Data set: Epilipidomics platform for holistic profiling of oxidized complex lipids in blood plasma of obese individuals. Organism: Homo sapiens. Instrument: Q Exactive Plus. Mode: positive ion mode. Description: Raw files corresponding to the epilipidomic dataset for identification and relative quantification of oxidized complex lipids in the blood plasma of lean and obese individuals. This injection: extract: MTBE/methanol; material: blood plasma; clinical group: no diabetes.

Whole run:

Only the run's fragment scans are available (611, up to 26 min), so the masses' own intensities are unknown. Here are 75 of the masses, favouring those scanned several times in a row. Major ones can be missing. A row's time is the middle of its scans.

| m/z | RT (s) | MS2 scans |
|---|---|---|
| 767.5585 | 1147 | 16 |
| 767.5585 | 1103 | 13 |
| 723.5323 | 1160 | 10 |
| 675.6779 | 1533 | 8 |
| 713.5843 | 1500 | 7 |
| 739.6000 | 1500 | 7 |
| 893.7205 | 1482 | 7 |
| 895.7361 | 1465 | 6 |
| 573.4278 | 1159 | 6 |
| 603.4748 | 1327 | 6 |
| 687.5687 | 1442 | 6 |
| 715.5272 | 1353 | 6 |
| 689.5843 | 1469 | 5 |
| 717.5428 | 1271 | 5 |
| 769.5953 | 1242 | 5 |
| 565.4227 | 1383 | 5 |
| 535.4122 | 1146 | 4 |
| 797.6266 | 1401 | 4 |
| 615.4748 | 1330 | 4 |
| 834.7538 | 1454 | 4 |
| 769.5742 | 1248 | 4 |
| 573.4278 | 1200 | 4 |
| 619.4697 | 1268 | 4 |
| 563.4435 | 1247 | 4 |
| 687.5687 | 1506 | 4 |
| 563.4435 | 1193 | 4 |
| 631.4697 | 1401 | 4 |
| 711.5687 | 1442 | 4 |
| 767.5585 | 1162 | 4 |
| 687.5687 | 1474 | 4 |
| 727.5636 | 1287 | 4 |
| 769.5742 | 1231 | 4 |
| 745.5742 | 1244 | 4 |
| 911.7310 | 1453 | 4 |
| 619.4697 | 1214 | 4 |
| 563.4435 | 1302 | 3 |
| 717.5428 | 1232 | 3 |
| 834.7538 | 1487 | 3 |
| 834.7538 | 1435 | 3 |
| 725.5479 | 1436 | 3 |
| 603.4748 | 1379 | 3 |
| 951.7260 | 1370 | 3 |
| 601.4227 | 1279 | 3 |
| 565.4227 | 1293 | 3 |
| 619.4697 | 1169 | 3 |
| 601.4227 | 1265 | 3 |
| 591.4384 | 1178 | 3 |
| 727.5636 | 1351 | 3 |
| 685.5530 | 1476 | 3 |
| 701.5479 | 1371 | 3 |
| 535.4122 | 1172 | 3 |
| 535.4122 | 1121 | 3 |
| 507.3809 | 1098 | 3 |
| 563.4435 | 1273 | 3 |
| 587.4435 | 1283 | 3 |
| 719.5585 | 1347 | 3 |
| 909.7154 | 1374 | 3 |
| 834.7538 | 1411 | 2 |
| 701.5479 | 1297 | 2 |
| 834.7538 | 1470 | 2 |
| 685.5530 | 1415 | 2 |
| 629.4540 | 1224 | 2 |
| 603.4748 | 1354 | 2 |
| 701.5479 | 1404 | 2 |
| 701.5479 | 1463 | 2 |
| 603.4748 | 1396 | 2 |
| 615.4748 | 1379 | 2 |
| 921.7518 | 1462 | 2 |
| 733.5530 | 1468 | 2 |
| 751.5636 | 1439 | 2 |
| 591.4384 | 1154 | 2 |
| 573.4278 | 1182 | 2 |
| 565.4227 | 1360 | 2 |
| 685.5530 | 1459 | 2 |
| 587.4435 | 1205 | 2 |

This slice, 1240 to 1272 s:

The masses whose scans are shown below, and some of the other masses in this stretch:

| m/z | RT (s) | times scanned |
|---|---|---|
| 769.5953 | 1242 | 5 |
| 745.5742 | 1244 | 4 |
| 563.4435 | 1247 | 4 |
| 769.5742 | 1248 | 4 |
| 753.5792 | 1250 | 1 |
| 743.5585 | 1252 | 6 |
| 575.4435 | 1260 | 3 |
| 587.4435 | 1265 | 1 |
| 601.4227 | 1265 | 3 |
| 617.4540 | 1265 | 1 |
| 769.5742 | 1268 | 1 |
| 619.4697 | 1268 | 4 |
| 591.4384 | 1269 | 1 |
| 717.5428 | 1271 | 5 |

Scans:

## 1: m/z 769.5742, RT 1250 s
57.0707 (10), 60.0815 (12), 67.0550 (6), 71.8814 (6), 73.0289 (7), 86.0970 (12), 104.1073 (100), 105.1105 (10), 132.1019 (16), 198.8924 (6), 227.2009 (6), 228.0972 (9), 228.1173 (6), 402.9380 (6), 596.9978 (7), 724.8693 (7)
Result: Small ions: 104.1073 C5H14NO+, 86.0970 C5H12N+, 73.0289 C3H5O2+, 60.0815 C3H10N+. Commonly read as 104.1073 (choline), though other structures fit. Formula: undetermined. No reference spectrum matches.

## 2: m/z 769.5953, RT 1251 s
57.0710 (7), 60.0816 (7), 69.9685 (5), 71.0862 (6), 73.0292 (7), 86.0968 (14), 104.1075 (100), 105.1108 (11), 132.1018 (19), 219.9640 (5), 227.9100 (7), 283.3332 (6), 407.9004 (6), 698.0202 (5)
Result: Small ions: 104.1075 C5H14NO+, 86.0968 C5H12N+, 73.0292 C3H5O2+, 71.0862 C5H11+. Commonly read as 104.1075 (choline), though other structures fit. Formula: undetermined. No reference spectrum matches.

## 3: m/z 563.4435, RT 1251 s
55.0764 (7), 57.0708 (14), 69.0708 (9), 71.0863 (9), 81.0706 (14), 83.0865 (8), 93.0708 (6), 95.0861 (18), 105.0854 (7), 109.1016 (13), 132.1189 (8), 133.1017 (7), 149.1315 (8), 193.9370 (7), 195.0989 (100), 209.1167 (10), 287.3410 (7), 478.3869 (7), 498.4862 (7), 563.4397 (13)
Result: Ion formula probably C36H60NaO3+.

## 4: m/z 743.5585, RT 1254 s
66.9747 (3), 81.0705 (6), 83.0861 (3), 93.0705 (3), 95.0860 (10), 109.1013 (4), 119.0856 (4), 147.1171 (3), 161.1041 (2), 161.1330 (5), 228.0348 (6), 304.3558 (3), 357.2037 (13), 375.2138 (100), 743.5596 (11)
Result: Small ions: 95.0860 C7H11+, 81.0705 C6H9+. Formula: undetermined. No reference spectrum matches.

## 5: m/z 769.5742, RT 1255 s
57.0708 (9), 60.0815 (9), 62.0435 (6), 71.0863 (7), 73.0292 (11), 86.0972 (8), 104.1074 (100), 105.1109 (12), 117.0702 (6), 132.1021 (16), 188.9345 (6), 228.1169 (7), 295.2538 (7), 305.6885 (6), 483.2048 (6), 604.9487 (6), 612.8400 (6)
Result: Small ions: 132.1021 C6H14NO2+, 117.0702 C9H9+, 104.1074 C5H14NO+, 86.0972 C5H12N+, 71.0863 C5H11+. Commonly read as 104.1074 (choline), though other structures fit. Formula: undetermined. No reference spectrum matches.

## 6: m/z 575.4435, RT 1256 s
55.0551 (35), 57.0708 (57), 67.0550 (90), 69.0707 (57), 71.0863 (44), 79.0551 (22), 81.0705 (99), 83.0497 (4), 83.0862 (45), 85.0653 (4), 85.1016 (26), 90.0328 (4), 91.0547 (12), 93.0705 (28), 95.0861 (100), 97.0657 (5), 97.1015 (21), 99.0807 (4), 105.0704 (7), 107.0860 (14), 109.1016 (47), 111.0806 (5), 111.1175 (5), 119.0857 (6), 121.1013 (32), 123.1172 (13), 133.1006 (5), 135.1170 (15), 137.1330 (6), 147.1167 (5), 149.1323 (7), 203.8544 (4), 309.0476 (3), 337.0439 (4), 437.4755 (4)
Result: Small ions: 137.1330 C10H17+, 135.1170 C10H15+, 123.1172 C9H15+, 121.1013 C9H13+, 119.0857 C9H11+, 109.1016 C8H13+, 107.0860 C8H11+, 105.0704 C8H9+, 97.1015 C7H13+, 95.0861 C7H11+, 93.0705 C7H9+, 91.0547 C7H7+, 85.1016 C6H13+, 83.0862 C6H11+, 81.0705 C6H9+, 71.0863 C5H11+. Formula: undetermined. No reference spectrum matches.

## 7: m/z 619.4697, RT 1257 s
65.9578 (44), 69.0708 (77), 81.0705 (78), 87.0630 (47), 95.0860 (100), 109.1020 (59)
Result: A weak lead: PA O-31:1, C34H67O7P, [M+H]+. A better scan would help confirm this. (p = 0.69).
Peaks:
69.0708: C5H9+
81.0705: C6H9+
95.0860: C7H11+
109.1020: C8H13+

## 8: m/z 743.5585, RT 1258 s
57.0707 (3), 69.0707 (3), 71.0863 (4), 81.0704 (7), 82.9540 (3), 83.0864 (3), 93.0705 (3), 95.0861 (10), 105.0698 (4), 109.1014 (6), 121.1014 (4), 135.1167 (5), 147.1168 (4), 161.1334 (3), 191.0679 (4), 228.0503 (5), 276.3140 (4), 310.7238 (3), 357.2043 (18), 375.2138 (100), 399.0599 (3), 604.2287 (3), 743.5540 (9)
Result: Small ions: 109.1014 C8H13+, 95.0861 C7H11+, 81.0704 C6H9+. Formula: undetermined. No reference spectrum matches.

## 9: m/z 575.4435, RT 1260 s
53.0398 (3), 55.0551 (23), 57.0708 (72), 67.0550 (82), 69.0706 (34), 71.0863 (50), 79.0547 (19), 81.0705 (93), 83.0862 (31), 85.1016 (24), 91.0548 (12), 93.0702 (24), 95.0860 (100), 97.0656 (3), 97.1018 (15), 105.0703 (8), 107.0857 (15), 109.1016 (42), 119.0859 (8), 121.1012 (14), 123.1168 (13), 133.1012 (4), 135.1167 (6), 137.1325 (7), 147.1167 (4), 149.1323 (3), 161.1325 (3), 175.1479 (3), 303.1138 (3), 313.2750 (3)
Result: Small ions: 119.0859 C9H11+, 109.1016 C8H13+, 107.0857 C8H11+, 105.0703 C8H9+, 97.1018 C7H13+, 95.0860 C7H11+, 93.0702 C7H9+, 91.0548 C7H7+, 85.1016 C6H13+, 83.0862 C6H11+, 81.0705 C6H9+, 79.0547 C6H7+, 71.0863 C5H11+, 69.0706 C5H9+. Formula: undetermined. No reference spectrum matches.

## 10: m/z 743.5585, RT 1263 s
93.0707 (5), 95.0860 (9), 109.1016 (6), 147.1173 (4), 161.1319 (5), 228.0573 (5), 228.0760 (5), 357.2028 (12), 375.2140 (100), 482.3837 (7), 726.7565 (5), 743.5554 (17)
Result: Small ions: 109.1016 C8H13+, 95.0860 C7H11+. Formula: undetermined. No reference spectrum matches.

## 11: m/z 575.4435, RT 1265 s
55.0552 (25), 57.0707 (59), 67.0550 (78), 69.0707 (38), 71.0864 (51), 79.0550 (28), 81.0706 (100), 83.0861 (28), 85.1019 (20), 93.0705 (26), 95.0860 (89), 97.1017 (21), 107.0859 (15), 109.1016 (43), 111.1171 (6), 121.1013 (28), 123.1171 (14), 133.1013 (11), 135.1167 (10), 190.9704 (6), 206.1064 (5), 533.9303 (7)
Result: Small ions: 133.1013 C10H13+, 123.1171 C9H15+, 121.1013 C9H13+, 111.1171 C8H15+, 109.1016 C8H13+, 107.0859 C8H11+, 97.1017 C7H13+, 95.0860 C7H11+, 93.0705 C7H9+, 85.1019 C6H13+, 83.0861 C6H11+, 81.0706 C6H9+. Formula: undetermined. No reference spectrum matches.

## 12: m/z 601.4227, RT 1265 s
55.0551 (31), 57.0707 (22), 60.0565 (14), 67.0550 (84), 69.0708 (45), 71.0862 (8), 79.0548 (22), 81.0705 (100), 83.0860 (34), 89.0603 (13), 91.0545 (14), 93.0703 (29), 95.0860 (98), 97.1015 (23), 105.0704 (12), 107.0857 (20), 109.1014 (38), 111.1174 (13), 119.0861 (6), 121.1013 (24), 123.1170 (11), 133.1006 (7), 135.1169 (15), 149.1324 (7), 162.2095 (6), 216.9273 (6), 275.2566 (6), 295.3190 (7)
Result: Small ions: 123.1170 C9H15+, 121.1013 C9H13+, 119.0861 C9H11+, 111.1174 C8H15+, 109.1014 C8H13+, 107.0857 C8H11+, 105.0704 C8H9+, 97.1015 C7H13+, 95.0860 C7H11+, 93.0703 C7H9+, 91.0545 C7H7+, 89.0603 C4H9O2+, 83.0860 C6H11+, 81.0705 C6H9+, 79.0548 C6H7+, 71.0862 C5H11+. Formula: undetermined. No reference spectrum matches.

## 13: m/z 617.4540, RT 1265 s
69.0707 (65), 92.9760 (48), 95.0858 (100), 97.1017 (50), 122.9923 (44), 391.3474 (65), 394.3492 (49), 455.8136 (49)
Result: A weak lead: PA 31:0, C34H67O8P, [M+H-H2O]+.

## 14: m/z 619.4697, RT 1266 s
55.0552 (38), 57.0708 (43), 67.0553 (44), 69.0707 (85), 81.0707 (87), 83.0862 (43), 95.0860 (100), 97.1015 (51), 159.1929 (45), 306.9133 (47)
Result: A weak lead: PA O-31:1, C34H67O7P, [M+H]+. A better scan would help confirm this. (p = 0.68).
Peaks:
55.0552: C4H7+
57.0708: C4H9+
67.0553: C5H7+
69.0707: C5H9+
81.0707: C6H9+
83.0862: C6H11+
95.0860: C7H11+
97.1015: C7H13+

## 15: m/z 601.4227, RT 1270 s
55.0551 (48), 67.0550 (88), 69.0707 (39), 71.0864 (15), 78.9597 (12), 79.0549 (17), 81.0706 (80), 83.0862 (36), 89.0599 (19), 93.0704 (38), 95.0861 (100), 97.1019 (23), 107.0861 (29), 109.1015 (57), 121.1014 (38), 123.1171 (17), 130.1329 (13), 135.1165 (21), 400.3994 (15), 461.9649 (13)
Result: Small ions: 123.1171 C9H15+, 121.1014 C9H13+, 109.1015 C8H13+, 107.0861 C8H11+, 97.1019 C7H13+, 95.0861 C7H11+, 93.0704 C7H9+, 89.0599 C4H9O2+, 83.0862 C6H11+, 81.0706 C6H9+, 79.0549 C6H7+. Commonly read as 89.0599 (polyethylene glycol unit), though other structures fit. Formula: undetermined. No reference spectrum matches.

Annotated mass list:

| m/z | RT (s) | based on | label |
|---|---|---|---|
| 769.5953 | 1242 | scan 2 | unknown |
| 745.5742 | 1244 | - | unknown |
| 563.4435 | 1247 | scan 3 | tentatively C36H60NaO3+ |
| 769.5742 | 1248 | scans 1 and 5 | unknown |
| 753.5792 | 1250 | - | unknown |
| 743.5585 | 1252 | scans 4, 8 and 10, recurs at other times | unknown (perhaps background, or a peak's tail) |
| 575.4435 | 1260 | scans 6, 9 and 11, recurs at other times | unknown (perhaps background, or a peak's tail) |
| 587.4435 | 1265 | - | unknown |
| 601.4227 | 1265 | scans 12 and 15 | unknown |
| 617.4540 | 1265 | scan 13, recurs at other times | tentatively PA 31:0, C34H67O8P [M+H-H2O]+ (perhaps background, or a peak's tail) |
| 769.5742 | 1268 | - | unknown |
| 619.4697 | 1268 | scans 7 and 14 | tentatively PA O-31:1, C34H67O7P [M+H]+ |
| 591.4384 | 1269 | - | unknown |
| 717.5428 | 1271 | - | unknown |